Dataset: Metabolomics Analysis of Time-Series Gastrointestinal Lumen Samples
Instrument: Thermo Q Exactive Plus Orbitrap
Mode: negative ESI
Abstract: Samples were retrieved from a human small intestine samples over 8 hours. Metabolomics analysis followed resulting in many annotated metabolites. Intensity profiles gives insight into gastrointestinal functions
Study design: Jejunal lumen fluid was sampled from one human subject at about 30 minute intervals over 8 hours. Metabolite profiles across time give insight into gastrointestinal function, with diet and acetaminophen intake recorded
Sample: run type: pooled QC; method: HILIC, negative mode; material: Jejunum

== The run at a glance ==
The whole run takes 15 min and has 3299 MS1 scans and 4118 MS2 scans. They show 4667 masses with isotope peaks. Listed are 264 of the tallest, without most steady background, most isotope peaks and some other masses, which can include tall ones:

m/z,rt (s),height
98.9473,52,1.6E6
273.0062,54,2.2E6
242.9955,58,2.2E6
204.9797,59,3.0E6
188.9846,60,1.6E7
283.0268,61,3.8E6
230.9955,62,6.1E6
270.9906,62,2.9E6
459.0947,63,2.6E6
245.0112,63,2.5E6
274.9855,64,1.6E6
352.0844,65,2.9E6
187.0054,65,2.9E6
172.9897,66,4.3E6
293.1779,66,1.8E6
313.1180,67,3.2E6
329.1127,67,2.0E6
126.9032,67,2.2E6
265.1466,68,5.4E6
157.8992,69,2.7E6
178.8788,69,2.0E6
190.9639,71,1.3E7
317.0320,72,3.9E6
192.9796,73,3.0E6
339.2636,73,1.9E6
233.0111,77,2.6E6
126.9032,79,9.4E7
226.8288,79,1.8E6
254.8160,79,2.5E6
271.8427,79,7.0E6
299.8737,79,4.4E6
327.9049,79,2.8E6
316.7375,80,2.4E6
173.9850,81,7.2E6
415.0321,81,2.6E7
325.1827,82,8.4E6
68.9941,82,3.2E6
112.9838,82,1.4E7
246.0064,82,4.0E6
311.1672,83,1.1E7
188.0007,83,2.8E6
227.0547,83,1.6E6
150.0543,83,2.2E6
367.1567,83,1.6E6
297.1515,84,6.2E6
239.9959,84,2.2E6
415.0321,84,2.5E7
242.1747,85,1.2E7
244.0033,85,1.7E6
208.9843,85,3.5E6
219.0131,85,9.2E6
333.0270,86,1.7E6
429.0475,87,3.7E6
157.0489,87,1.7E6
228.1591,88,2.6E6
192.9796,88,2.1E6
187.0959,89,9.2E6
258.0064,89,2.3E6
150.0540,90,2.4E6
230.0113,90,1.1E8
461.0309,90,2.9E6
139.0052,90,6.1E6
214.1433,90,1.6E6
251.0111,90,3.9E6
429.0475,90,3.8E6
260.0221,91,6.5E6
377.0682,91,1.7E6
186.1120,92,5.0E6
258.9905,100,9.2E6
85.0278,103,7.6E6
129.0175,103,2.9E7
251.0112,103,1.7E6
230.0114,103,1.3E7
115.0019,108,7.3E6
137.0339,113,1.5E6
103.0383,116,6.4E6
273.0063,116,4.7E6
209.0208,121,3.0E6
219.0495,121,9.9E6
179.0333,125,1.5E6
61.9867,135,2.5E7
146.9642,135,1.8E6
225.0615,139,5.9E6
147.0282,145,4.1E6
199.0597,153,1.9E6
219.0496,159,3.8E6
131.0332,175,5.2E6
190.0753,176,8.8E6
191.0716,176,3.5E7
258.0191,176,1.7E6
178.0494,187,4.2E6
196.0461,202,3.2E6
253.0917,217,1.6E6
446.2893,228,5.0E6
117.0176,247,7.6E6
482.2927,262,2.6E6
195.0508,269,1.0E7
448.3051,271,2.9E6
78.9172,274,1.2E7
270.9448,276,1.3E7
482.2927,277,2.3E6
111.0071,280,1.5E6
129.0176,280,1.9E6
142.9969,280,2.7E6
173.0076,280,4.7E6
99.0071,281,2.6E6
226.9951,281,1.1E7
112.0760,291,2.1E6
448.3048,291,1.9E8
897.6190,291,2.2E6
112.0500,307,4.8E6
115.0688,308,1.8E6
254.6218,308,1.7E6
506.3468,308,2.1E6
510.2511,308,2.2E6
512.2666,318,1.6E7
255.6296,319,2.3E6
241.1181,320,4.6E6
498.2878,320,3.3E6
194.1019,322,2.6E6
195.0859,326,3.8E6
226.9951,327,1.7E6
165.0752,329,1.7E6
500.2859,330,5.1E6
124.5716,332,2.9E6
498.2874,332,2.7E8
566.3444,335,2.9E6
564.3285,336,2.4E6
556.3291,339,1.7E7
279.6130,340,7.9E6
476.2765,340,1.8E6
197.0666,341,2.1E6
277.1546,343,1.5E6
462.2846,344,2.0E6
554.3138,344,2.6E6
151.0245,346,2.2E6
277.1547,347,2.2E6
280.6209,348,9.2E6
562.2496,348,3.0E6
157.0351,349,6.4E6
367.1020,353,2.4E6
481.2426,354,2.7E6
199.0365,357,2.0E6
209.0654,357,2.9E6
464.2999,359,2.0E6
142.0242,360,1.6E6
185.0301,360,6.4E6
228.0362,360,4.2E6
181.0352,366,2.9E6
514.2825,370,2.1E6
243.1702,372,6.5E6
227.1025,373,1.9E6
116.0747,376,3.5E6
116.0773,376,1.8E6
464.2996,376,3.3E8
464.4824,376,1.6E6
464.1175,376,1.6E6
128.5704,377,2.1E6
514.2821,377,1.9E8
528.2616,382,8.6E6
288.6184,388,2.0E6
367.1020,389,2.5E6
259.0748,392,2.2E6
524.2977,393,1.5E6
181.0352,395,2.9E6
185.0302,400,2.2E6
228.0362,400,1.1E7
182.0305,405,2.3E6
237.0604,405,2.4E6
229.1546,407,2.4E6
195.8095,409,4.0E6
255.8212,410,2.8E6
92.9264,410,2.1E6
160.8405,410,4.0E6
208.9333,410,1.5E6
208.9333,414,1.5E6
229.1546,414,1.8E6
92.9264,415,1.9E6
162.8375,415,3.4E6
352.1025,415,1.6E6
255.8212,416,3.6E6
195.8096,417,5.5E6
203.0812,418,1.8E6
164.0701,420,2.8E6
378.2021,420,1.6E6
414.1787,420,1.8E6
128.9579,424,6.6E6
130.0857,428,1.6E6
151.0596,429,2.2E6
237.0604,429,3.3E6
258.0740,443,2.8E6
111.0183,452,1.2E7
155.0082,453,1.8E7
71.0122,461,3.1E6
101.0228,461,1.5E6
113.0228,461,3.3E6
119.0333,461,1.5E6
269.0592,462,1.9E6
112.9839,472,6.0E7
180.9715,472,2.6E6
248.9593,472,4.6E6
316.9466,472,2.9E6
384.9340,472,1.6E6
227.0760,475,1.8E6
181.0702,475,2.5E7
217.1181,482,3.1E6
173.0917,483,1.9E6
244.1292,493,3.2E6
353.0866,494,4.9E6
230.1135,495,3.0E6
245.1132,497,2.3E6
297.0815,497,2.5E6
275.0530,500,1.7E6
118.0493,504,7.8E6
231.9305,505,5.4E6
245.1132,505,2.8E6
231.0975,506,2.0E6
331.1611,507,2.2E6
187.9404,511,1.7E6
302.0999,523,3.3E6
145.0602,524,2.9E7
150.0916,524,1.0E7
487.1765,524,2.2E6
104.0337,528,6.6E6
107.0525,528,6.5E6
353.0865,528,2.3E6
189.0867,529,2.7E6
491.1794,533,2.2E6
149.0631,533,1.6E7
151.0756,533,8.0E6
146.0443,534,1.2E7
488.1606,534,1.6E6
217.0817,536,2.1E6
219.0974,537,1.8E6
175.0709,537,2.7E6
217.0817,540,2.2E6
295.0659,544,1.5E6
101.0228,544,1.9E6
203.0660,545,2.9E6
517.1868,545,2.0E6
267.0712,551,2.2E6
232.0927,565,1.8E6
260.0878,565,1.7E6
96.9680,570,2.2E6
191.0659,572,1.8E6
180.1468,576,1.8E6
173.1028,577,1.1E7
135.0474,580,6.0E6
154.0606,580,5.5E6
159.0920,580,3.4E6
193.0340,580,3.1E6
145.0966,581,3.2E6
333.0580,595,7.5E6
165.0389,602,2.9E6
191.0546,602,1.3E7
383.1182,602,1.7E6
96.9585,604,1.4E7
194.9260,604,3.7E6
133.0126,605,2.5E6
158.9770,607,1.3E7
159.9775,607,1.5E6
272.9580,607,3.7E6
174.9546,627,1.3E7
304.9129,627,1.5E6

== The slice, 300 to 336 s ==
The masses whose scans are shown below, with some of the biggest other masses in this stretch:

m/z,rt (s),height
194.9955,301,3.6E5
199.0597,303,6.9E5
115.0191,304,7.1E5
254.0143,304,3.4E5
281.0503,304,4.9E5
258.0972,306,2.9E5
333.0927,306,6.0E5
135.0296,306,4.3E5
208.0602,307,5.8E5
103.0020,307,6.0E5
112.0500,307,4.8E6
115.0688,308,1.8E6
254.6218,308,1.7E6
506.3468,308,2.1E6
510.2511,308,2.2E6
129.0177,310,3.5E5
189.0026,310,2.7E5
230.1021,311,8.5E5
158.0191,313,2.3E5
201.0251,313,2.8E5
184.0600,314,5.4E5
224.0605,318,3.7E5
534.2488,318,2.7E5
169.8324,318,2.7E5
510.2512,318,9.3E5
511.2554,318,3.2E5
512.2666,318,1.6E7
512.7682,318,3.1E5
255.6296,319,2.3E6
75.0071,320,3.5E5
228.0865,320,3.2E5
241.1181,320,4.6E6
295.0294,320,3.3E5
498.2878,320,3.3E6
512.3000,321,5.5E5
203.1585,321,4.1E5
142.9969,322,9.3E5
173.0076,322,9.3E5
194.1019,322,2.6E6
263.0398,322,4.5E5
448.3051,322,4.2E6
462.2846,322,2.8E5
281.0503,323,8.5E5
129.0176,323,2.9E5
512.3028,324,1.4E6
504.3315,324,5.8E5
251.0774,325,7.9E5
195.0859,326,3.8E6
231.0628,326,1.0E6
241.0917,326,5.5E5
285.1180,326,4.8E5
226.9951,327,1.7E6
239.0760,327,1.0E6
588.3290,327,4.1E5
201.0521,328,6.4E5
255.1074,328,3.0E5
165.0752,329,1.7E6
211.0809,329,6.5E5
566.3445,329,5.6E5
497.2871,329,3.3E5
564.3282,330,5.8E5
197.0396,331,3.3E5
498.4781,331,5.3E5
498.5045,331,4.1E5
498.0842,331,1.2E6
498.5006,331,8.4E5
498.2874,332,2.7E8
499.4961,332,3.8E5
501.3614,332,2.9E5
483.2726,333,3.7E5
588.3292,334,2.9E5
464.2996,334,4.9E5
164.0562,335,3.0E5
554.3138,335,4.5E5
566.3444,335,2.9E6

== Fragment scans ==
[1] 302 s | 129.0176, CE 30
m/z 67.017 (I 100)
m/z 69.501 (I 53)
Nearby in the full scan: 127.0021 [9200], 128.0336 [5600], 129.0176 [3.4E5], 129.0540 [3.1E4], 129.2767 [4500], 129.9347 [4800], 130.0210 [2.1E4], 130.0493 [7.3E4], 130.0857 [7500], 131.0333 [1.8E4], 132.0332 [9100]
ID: Ion formula C5H5O4-; adduct and structure open. This scan alone may not settle the call.
Fragment ions:
67.017: C4H3O- (loss of CH2O3)

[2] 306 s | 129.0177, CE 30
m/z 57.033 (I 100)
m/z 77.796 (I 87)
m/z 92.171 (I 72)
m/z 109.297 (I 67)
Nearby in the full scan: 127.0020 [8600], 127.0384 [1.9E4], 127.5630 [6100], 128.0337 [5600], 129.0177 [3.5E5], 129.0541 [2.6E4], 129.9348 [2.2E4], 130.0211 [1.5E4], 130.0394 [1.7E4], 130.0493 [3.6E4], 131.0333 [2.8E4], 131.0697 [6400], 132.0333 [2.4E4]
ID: Ion formula C5H5O4-; adduct and structure open. This scan alone may not settle the call. Some main peaks are unassigned, so the spectrum may be mixed.

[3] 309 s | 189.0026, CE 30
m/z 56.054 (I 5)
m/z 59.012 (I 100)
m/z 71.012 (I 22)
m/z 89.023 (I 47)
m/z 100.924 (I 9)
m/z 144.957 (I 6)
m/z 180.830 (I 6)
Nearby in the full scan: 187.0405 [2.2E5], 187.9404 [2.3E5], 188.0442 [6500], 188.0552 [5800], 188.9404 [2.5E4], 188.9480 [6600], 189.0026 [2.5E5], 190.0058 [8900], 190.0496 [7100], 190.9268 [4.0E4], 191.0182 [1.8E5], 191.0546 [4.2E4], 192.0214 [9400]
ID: Ion formula C6H5O7-; adduct and structure open. Another ion of the same compound would help confirm this.
Fragment ions:
59.012: C2H3O2- (loss of C4H2O5)
71.012: C3H3O2- (loss of C3H2O5)
89.023: C3H5O3- (loss of C3O4)

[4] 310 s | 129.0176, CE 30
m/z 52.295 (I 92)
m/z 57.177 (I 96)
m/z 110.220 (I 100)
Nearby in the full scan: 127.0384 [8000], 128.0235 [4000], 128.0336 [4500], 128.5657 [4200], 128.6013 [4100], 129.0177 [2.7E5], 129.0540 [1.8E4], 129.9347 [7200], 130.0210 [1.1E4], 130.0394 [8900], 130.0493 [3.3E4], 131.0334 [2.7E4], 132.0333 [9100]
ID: Ion formula C5H5O4-; adduct and structure open. This scan alone may not settle the call. Some main peaks are unassigned, so the spectrum may be mixed.

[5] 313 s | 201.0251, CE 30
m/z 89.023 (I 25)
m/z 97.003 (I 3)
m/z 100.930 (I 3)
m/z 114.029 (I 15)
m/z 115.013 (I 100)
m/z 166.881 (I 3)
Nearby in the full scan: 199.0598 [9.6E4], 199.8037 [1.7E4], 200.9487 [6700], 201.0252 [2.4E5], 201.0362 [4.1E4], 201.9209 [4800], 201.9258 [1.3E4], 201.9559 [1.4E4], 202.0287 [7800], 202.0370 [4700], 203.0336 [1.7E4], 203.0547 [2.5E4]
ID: Tentative composition C5H5N4O5-.
Fragment ions:
89.023: C3H5O3- (loss of C2N4O2)
114.029: C3H4N3O2- (loss of C2HNO3)
115.013: C3H3N2O3- (loss of C2H2N2O2)
Possible structures for C5H6N4O5 [M-H]- (probability):
0.11 NC(=O)NC1=NC(=O)NC1(O)C(=O)O
0.11 4-(carbamoylamino)-2,5-dioxoimidazolidine-4-carboxylic acid, NC(=O)NC1(C(=O)O)NC(=O)NC1=O
0.07 4,5-dihydroxy-7,9-dihydro-3H-purine-2,6,8-trione, O=C1NC(=O)C2(O)NC(=O)NC2(O)N1
0.06 N-carbamoyl-4-hydroxy-2,5-dioxoimidazolidine-4-carboxamide, NC(=O)NC(=O)C1(O)NC(=O)NC1=O
0.05 (1,4,5-trihydroxy-6-oxopyrimidin-2-yl)urea, NC(=O)Nc1nc(O)c(O)c(=O)n1O
0.60 not listed

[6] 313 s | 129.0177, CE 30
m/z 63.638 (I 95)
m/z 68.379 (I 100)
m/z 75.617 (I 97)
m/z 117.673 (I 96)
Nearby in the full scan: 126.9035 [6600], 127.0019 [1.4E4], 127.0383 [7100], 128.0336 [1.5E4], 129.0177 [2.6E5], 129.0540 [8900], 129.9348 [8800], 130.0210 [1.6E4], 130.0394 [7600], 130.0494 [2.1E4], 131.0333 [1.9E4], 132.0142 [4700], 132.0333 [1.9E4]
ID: Tentative composition C5H5O4-. This scan alone may not settle the call. Some main peaks are unassigned, so the spectrum may be mixed.

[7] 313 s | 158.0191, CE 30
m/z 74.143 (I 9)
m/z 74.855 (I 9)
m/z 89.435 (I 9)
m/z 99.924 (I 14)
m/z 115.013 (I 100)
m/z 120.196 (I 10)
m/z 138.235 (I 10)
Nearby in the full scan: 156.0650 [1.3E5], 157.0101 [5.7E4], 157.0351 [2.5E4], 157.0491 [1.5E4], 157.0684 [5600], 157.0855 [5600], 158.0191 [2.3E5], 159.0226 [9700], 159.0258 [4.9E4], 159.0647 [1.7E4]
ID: Tentative composition C4H4N3O4-. This scan alone may not settle the call.
Fragment ions:
115.013: C3H3N2O3- (loss of HNCO)

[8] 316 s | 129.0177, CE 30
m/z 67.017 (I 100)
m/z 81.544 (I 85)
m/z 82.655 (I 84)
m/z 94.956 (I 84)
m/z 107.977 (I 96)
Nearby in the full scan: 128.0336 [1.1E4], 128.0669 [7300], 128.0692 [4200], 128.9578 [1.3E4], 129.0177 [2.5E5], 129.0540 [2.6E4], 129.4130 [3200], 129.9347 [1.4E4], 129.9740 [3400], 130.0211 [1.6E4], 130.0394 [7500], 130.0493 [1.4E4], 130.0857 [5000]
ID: Tentative composition C5H5O4-. This scan alone may not settle the call. Some main peaks are unassigned, so the spectrum may be mixed.

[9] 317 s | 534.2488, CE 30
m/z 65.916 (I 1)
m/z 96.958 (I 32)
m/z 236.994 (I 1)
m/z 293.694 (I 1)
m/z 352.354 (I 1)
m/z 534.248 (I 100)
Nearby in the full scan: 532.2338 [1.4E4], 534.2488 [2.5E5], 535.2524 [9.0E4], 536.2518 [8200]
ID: [M+Na-2H]- of C26H43NO7S, probably Sulfoglycolithocholic acid, CC(CCC(=O)NCC(=O)O)C1CCC2C3CCC4CC(OS(=O)(=O)O)CCC4(C)C3CCC12C. Likely class: Steroids and steroid derivatives. Another ion of the same compound would help confirm this.
Fragment ions:
96.958: HO4S- hydrogen sulfate
534.248: C26H41NNaO7S- precursor

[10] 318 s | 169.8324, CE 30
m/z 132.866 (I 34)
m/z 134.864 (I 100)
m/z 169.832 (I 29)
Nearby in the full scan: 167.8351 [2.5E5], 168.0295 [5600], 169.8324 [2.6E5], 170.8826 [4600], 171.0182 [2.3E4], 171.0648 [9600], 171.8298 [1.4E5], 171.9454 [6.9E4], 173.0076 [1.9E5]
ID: Reads as inorganic or metal-containing ion.

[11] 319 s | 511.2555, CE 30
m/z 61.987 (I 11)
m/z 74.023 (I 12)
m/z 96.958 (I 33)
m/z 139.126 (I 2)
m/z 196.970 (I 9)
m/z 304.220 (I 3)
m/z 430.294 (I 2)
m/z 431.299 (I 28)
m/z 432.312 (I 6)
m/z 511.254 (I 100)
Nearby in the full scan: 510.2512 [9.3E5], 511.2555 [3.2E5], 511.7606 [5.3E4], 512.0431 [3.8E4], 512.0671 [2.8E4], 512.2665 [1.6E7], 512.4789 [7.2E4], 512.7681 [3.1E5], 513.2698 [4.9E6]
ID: Tentative composition C26H40NO7S-. The selected precursor is its M+1 isotope peak.

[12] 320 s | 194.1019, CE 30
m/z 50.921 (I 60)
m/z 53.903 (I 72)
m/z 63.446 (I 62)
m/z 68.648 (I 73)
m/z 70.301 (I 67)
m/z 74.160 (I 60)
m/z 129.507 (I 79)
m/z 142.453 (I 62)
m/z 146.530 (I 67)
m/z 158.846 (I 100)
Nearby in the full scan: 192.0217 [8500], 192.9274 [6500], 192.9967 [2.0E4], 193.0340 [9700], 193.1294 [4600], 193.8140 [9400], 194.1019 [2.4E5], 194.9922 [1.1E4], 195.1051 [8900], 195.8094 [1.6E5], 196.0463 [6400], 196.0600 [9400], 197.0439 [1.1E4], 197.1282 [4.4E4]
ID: Tentative composition C7H16NO5-. Some main peaks are unassigned, so the spectrum may be mixed.

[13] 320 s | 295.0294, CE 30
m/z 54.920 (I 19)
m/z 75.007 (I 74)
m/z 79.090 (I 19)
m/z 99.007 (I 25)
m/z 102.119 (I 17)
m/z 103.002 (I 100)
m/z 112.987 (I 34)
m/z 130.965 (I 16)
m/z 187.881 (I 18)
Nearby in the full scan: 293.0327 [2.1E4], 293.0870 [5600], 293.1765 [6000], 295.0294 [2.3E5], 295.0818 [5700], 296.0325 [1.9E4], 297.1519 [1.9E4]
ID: Likely formula C9H12O11 ([M-H]-, ion C9H11O11-). This scan alone may not settle the call.
Fragment ions:
75.007: C2H3O3-
99.007: C4H3O3- (loss of C5H8O8)
103.002: C3H3O4- (loss of C6H8O7)
112.987: C4HO4- (loss of C5H10O7)

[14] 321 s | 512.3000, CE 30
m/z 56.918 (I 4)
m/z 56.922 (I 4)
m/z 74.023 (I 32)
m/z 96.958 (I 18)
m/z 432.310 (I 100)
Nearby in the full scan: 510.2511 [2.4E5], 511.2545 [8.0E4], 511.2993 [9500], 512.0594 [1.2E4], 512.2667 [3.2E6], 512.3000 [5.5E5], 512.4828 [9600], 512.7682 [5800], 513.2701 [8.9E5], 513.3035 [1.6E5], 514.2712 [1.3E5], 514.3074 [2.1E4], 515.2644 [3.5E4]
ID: Low-mass fragments fit 74.023 C2H4NO2-. Candidate ion formulas, none certain: C27H46NO6S- 0.26. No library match. The spectrum may be mixed.

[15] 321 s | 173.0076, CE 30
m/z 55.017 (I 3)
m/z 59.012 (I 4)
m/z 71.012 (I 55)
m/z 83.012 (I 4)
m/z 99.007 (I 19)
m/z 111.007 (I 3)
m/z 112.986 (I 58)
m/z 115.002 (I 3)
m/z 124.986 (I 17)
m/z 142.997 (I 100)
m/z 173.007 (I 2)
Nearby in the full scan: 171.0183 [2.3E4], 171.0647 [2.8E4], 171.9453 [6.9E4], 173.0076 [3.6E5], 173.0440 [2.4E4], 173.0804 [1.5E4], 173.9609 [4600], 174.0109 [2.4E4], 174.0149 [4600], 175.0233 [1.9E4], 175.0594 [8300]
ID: [M-H]- of Dehydroascorbic acid (C6H6O6); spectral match. O=C1OC(C(O)CO)C(=O)C1=O. Belongs to Lactones.
Fragment ions:
55.017: C3H3O- (loss of C3H2O5)
59.012: C2H3O2- acetate or sugar cross-ring ion
71.012: C3H3O2- (loss of C3H2O4)
83.012: C4H3O2- (loss of C2H2O4)
99.007: C4H3O3- (loss of C2H2O3)
111.007: C5H3O3- (loss of CH2O3)
112.986: C4HO4- (loss of C2H4O2)
115.002: C4H3O4- (loss of C2H2O2)
142.997: C5H3O5- (loss of CH2O)
173.007: C6H5O6- precursor

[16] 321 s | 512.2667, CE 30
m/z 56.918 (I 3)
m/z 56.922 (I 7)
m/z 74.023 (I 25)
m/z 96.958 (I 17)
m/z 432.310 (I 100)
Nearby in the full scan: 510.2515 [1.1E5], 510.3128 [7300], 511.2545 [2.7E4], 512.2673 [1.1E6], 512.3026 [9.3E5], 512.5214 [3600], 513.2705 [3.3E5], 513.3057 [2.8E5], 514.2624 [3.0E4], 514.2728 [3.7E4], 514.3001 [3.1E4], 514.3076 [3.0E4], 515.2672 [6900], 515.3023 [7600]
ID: Comes out with scan 9, and together they fit one molecule, C26H43NO7S, as [M+Na-2H]- there and [M-H]- here. [M-H]- of C26H43NO7S: Sulfoglycolithocholic acid, CC(CCC(=O)NCC(=O)O)C1CCC2C3CCC4CC(OS(=O)(=O)O)CCC4(C)C3CCC12C. Likely class: Steroids and steroid derivatives.
Fragment ions:
74.023: C2H4NO2- glycinate
96.958: HO4S- hydrogen sulfate
432.310: C26H42NO4- (loss of SO3)
Possible structures for C26H43NO7S [M-H]- (probability):
0.97 Sulfoglycolithocholic acid, CC(CCC(=O)NCC(=O)O)C1CCC2C3CCC4CC(OS(=O)(=O)O)CCC4(C)C3CCC12C
0.03 not listed

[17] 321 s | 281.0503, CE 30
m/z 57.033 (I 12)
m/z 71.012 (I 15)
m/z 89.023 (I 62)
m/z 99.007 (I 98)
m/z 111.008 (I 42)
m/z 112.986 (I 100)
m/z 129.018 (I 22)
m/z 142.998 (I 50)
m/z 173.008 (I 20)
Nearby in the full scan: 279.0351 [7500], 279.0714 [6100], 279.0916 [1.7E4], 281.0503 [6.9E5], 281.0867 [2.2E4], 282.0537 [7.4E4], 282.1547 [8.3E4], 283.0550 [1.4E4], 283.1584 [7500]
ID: Tentative composition C9H13O10-.
Fragment ions:
57.033: C3H5O-
71.012: C3H3O2-
89.023: C3H5O3- (loss of C6H8O7)
99.007: C4H3O3- (loss of C5H10O7)
111.008: C5H3O3- (loss of C4H10O7)
112.986: C4HO4- (loss of C5H12O6)
129.018: C5H5O4- (loss of C4H8O6)
142.998: C5H3O5- (loss of C4H10O5)
173.008: C6H5O6- (loss of C3H8O4)
Possible structures for C9H14O10 [M-H]- (probability):
0.06 2,3,5-trihydroxy-4-(2-hydroxypropanoyloxy)hexanedioic acid, CC(O)C(=O)OC(C(O)C(=O)O)C(O)C(O)C(=O)O
0.04 O=C(O)CC(O)(CC(=O)OC(O)C(O)CO)C(=O)O
0.03 O=C(O)C(C(=O)O)C1(O)OC(CO)C(O)C(O)C1O (in silico)
0.87 not listed

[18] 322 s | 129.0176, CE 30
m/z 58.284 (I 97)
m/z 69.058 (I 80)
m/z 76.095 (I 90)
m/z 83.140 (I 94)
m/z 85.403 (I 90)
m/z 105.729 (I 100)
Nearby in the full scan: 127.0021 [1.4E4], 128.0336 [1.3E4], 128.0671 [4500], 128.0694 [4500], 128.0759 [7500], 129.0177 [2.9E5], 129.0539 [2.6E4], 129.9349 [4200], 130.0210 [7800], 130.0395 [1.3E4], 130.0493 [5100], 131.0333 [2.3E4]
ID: Ion formula C5H5O4-; adduct and structure open. This scan alone may not settle the call. Some main peaks are unassigned, so the spectrum may be mixed.

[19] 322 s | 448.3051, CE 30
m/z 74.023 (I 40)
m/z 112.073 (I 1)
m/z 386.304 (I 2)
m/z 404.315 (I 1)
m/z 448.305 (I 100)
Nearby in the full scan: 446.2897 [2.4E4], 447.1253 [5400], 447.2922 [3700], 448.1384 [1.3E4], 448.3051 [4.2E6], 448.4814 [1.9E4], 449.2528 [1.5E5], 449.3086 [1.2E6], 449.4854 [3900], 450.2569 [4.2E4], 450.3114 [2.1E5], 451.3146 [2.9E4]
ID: Ion formula C26H42NO5-; adduct and structure open. Likely class: Steroids and steroid derivatives.
Fragment ions:
74.023: C2H4NO2-
386.304: C25H40NO2- (loss of CH2O3)
448.305: C26H42NO5- precursor

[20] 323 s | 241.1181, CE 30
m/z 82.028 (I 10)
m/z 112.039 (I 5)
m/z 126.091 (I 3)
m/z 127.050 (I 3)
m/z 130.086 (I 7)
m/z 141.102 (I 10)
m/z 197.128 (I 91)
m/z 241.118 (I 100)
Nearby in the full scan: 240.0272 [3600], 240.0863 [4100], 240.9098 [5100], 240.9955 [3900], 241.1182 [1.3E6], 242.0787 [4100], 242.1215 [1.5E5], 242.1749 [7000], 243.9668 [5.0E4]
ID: Likely formula C11H18N2O4 ([M-H]-, ion C11H17N2O4-). Likely class: Carboxylic acids and derivatives.
Fragment ions:
82.028: C4H4NO- (loss of C7H13NO3)
112.039: C5H6NO2- (loss of C6H11NO2)
130.086: C6H12NO2- (loss of C5H5NO2)
141.102: C7H13N2O- (loss of C4H4O3)
197.128: C10H17N2O2- (loss of CO2)
241.118: C11H17N2O4- precursor
Possible structures for C11H18N2O4 [M-H]- (probability):
0.41 Pyroglutamylleucine, CC(C)CC(NC(=O)C1CCC(=O)N1)C(=O)O
0.28 PyroglutamylIsoleucine, CCC(C)C(NC(=O)C1CCC(=O)N1)C(=O)O
0.05 2-[(5-oxopyrrolidine-2-carbonyl)amino]hexanoic acid, CCCCC(NC(=O)C1CCC(=O)N1)C(=O)O
0.26 not listed

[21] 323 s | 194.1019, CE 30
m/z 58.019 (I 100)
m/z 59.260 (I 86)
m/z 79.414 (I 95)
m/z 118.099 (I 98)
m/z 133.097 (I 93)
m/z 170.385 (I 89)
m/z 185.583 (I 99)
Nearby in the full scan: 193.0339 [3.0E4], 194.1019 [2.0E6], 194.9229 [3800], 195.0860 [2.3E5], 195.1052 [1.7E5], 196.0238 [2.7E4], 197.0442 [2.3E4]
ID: Tentative composition C7H16NO5-. Some main peaks are unassigned, so the spectrum may be mixed.

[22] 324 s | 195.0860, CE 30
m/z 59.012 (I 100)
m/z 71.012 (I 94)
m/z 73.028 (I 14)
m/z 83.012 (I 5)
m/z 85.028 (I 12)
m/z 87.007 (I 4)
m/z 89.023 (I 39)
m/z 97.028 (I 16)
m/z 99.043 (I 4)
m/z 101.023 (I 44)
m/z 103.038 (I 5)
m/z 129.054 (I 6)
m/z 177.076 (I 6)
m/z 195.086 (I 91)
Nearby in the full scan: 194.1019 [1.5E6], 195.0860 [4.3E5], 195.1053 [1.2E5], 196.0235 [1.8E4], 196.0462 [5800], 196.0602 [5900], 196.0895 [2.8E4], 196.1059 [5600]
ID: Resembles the [M-H]- spectrum of Perseitol (OCC(O)C(O)C(O)C(O)C(O)CO, m/z 211.0823); the precursor differs by -O. So [M-H]- of C7H16O6. Likely change: one oxygen fewer (a deoxy form).
Fragment ions:
59.012: C2H3O2- (loss of C5H12O4)
71.012: C3H3O2-
73.028: C3H5O2- (loss of C4H10O4)
83.012: C4H3O2-
85.028: C4H5O2-
87.007: C3H3O3-
89.023: C3H5O3- (loss of C4H10O3)
97.028: C5H5O2-
99.043: C5H7O2-
101.023: C4H5O3-
103.038: C4H7O3- (loss of C3H8O3)
177.076: C7H13O5- (loss of H2O)
195.086: C7H15O6- precursor

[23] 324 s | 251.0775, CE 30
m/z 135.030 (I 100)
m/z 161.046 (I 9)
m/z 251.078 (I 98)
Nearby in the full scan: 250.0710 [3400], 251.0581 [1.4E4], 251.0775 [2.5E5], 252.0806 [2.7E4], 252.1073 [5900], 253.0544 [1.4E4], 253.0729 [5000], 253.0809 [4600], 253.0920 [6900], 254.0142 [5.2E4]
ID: [M-H]- of C10H12N4O4; a weak lead is Deoxyinosine, O=c1[nH]cnc2c1ncn2C1CC(O)C(CO)O1 or something close to it.
Fragment ions:
135.030: C5H3N4O- (loss of C5H8O3)
161.046: C7H5N4O- (loss of C3H6O3)
251.078: C10H11N4O4- precursor
Possible structures for C10H12N4O4 [M-H]- (probability):
0.47 Deoxyinosine, O=c1[nH]cnc2c1ncn2C1CC(O)C(CO)O1
0.11 1-[4-hydroxy-5-(hydroxymethyl)oxolan-2-yl]-7H-purin-6-one, O=c1c2[nH]cnc2ncn1C1CC(O)C(CO)O1
0.08 O=c1[nH]cnc2c1ncn2C1OC(CO)CC1O
0.04 O=c1[nH]cnc2ncn(C3CC(O)C(CO)O3)c12
0.04 O=c1[nH]cnc2c1ncn2C1COC(CO)C1O
0.26 not listed

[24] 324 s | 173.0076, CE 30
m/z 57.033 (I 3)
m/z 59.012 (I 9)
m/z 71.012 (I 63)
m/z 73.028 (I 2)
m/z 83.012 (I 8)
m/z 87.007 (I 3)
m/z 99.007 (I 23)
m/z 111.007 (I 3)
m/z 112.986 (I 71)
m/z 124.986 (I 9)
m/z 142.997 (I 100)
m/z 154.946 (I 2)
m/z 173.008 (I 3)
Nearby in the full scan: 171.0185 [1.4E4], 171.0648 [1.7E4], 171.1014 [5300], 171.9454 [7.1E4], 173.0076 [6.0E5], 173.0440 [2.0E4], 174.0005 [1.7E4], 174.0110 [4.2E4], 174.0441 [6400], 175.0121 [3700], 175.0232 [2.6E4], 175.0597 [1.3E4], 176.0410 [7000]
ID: [M-H]-, C6H6O6, C(O)C(O)C1OC(=O)C(=O)C1=O, Dehydroascorbic acid [level 2]. Class: Lactones.
Fragment ions:
57.033: C3H5O- (loss of C3O5)
59.012: C2H3O2- acetate or sugar cross-ring ion
71.012: C3H3O2- (loss of C3H2O4)
73.028: C3H5O2- (loss of C3O4)
83.012: C4H3O2- (loss of C2H2O4)
87.007: C3H3O3- (loss of C3H2O3)
99.007: C4H3O3- (loss of C2H2O3)
111.007: C5H3O3- (loss of CH2O3)
112.986: C4HO4- (loss of C2H4O2)
142.997: C5H3O5- (loss of CH2O)
173.008: C6H5O6- precursor

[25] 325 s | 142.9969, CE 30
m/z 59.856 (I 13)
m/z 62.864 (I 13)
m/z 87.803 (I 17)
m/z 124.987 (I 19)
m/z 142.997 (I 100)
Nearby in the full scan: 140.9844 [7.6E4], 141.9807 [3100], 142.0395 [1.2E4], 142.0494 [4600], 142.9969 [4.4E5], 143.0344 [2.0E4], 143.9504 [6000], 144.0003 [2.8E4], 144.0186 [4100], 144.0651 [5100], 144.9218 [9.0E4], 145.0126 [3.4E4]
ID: Appears at about the same time as scan 17, whose fragments include this mass, so it may be a piece formed before the scan. Without that clue: Tentative composition C5H3O5-. This scan alone may not settle the call.

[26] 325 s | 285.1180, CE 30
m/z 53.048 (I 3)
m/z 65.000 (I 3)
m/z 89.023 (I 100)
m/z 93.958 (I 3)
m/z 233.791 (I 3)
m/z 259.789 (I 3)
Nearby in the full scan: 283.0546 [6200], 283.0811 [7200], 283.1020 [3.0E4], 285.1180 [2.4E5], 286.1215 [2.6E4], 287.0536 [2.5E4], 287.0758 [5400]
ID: Low-mass fragments fit 89.023 C3H5O3-. Candidate ion formulas, none certain: C10H21O9- 0.62. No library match.

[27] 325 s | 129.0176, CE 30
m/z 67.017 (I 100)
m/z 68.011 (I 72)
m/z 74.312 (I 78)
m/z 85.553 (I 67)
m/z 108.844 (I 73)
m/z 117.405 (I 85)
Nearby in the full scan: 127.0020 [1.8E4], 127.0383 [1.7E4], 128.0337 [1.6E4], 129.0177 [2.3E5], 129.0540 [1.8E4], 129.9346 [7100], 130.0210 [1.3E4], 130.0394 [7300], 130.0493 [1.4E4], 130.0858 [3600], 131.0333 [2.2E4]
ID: Ion formula C5H5O4-; adduct and structure open. This scan alone may not settle the call. Some main peaks are unassigned, so the spectrum may be mixed.

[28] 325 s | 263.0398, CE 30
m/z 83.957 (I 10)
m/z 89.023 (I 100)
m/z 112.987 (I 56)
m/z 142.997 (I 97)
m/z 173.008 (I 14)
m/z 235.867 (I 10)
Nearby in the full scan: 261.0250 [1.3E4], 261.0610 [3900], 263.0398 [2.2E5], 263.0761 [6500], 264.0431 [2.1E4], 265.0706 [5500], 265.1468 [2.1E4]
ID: Ion formula C9H11O9-; adduct and structure open.
Fragment ions:
89.023: C3H5O3- (loss of C6H6O6)
112.987: C4HO4- (loss of C5H10O5)
142.997: C5H3O5- (loss of C4H8O4)
173.008: C6H5O6- (loss of C3H6O3)

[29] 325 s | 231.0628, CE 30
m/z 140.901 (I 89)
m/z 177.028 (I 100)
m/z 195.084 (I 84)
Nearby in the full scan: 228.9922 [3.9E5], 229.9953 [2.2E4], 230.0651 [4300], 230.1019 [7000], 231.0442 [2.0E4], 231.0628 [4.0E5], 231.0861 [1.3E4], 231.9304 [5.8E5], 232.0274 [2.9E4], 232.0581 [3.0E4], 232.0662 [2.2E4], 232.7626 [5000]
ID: Appears at about the same time as scan 22, and together they fit one molecule, C7H16O6, as [M-H]- there and [M+Cl]- here. So this ion is probably C7H16ClO6-.

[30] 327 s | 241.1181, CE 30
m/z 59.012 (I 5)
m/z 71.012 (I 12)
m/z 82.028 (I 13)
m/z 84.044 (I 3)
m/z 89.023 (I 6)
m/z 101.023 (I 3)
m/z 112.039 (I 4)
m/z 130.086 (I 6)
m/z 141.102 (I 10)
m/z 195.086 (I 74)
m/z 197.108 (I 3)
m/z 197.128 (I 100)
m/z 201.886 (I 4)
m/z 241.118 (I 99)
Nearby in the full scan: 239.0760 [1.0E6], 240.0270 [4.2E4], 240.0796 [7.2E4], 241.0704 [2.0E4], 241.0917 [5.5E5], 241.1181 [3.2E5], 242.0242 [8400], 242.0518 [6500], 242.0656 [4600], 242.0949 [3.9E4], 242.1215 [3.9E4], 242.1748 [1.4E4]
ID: Likely formula C11H18N2O4 ([M-H]-, ion C11H17N2O4-). Likely class: Carboxylic acids and derivatives.
Fragment ions:
59.012: C2H3O2- (loss of C9H14N2O2)
71.012: C3H3O2- (loss of C8H14N2O2)
82.028: C4H4NO- (loss of C7H13NO3)
89.023: C3H5O3- (loss of C8H12N2O)
130.086: C6H12NO2- (loss of C5H5NO2)
141.102: C7H13N2O- (loss of C4H4O3)
197.128: C10H17N2O2- (loss of CO2)
241.118: C11H17N2O4- precursor
Possible structures for C11H18N2O4 [M-H]- (probability):
0.18 Pyroglutamylleucine, CC(C)CC(NC(=O)C1CCC(=O)N1)C(=O)O
0.04 PyroglutamylIsoleucine, CCC(C)C(NC(=O)C1CCC(=O)N1)C(=O)O
0.78 not listed

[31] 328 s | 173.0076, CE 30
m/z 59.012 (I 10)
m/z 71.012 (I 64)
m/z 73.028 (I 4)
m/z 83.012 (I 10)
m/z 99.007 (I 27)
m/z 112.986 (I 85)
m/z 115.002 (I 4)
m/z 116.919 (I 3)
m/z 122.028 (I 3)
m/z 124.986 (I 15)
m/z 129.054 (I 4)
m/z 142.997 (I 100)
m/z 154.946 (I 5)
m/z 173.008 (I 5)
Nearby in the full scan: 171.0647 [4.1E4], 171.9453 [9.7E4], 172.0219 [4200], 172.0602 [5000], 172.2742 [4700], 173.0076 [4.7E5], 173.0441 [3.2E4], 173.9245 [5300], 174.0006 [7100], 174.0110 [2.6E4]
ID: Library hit: Dehydroascorbic acid; C6H6O6; [M-H]-; O=C1OC(C(O)CO)C(=O)C1=O. Stereochemistry is not determined. Class: Organoheterocyclic compounds / Lactones.
Fragment ions:
59.012: C2H3O2- acetate or sugar cross-ring ion
71.012: C3H3O2- (loss of C3H2O4)
73.028: C3H5O2- (loss of C3O4)
83.012: C4H3O2- (loss of C2H2O4)
99.007: C4H3O3- (loss of C2H2O3)
112.986: C4HO4- (loss of C2H4O2)
115.002: C4H3O4- (loss of C2H2O2)
142.997: C5H3O5- (loss of CH2O)
173.008: C6H5O6- precursor

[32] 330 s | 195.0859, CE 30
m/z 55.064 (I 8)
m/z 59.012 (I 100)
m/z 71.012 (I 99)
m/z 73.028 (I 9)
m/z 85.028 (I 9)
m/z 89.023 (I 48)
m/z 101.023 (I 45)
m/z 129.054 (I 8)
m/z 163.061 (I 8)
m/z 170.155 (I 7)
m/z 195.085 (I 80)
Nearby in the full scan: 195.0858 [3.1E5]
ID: Likely formula C7H16O6 ([M-H]-, ion C7H15O6-).
Fragment ions:
59.012: C2H3O2- (loss of C5H12O4)
71.012: C3H3O2-
73.028: C3H5O2- (loss of C4H10O4)
85.028: C4H5O2-
89.023: C3H5O3- (loss of C4H10O3)
101.023: C4H5O3-
129.054: C6H9O3-
195.085: C7H15O6- precursor
Possible structures for C7H16O6 [M-H]- (probability):
0.07 5-methoxyhexane-1,2,3,4,6-pentol, COC(CO)C(O)C(O)C(O)CO
0.04 heptane-1,2,3,4,5,6-hexaol, CC(O)C(O)C(O)C(O)C(O)CO
0.03 2-methylhexane-1,2,3,4,5,6-hexol, CC(O)(CO)C(O)C(O)C(O)CO
0.86 not listed

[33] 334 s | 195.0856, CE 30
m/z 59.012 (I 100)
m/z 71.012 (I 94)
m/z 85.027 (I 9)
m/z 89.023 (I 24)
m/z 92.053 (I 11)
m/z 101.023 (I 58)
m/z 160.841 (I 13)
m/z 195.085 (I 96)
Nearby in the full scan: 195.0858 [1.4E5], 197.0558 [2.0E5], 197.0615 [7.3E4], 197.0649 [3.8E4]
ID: Likely formula C7H16O6 ([M-H]-, ion C7H15O6-).
Fragment ions:
59.012: C2H3O2- (loss of C5H12O4)
71.012: C3H3O2-
85.027: C4H5O2-
89.023: C3H5O3- (loss of C4H10O3)
101.023: C4H5O3-
195.085: C7H15O6- precursor
Possible structures for C7H16O6 [M-H]- (probability):
0.07 5-methoxyhexane-1,2,3,4,6-pentol, COC(CO)C(O)C(O)C(O)CO
0.04 heptane-1,2,3,4,5,6-hexaol, CC(O)C(O)C(O)C(O)C(O)CO
0.03 2-methylhexane-1,2,3,4,5,6-hexol, CC(O)(CO)C(O)C(O)C(O)CO
0.86 not listed

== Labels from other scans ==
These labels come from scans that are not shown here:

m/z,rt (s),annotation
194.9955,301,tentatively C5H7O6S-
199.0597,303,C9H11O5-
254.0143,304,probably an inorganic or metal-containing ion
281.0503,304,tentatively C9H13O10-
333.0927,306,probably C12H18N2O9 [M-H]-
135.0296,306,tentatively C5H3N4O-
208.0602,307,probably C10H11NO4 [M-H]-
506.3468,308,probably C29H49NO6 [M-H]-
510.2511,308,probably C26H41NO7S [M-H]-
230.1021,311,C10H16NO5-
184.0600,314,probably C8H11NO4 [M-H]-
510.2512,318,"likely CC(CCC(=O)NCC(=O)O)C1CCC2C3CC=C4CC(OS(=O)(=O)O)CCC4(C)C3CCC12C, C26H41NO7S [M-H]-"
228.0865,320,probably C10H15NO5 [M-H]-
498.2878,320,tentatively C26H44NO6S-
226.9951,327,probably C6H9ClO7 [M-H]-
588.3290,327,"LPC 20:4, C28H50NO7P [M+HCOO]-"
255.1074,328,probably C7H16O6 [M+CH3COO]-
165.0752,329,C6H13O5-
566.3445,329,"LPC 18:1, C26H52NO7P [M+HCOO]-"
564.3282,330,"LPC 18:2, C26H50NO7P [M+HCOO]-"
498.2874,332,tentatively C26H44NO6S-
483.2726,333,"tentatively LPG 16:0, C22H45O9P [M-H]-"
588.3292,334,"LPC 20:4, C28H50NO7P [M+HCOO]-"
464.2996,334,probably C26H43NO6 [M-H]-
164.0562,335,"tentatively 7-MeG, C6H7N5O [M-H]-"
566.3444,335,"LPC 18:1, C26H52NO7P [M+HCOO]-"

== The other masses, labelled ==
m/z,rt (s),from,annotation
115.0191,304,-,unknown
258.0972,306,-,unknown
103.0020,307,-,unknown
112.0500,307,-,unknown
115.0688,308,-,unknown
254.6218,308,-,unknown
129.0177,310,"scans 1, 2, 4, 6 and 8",probably C5H5O4-
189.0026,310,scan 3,probably C6H5O7-
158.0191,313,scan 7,tentatively C4H4N3O4-
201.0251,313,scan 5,tentatively C5H5N4O5-
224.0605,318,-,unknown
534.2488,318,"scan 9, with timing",probably [M+Na-2H]- of the molecule that gives 512.2666 (Sulfoglycolithocholic acid)
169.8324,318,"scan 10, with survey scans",probably an isotope peak of 167.8351
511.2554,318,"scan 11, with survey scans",probably an isotope peak of 510.2512
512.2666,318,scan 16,"Sulfoglycolithocholic acid, C26H43NO7S [M-H]-"
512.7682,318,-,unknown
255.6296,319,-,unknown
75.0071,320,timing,probably an in-source fragment of the molecule that gives 295.0294 (C9H12O11)
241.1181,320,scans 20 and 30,probably C11H18N2O4 [M-H]-
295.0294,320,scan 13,probably C9H12O11 [M-H]-
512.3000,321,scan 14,unknown
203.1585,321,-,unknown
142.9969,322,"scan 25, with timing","C5H3O5-, probably an in-source fragment of the molecule that gives 281.0503 (tentatively C9H13O10-)"
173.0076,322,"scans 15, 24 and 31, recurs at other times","putatively Dehydroascorbic acid, C6H6O6 [M-H]- (perhaps background, or a peak's tail)"
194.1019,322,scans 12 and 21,tentatively C7H16NO5- (the spectrum may be mixed)
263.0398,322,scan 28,C9H11O9-
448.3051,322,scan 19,C26H42NO5-
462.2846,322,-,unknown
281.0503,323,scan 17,tentatively C9H13O10-
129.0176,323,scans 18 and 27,probably C5H5O4- (the spectrum may be mixed)
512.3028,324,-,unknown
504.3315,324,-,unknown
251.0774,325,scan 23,"tentatively Deoxyinosine or an isomer, C10H12N4O4 [M-H]-"
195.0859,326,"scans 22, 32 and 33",probably C7H16O6 [M-H]-
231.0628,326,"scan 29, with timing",probably [M+Cl]- of the molecule that gives 195.0859 (C7H16O6)
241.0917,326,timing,probably [M+HCOO]- of the molecule that gives 195.0859 (C7H16O6)
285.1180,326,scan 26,unknown
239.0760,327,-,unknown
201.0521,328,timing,probably [M+Cl]- of the molecule that gives 165.0752 (C6H14O5)
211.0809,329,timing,probably [M+HCOO]- of the molecule that gives 165.0752 (C6H14O5)
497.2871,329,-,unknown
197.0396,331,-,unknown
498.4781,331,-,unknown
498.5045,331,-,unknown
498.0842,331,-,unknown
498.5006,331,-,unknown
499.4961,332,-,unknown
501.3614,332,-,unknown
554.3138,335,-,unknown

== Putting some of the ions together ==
- At 318 s, 2 masses probably come from one molecule, Sulfoglycolithocholic acid (C26H43NO7S): 512.2666 [M-H]- and 534.2488 [M+Na-2H]-.
- At 320 s, 2 masses probably come from one molecule, C9H12O11: 295.0294 [M-H]- and 75.0071 fragment.
- At 326 s, 3 masses probably come from one molecule, C7H16O6: 195.0859 [M-H]-, 241.0917 [M+HCOO]- and 231.0628 [M+Cl]-.
- At 329 s, 3 masses probably come from one molecule, C6H14O5: 165.0752 [M-H]-, 211.0809 [M+HCOO]- and 201.0521 [M+Cl]-.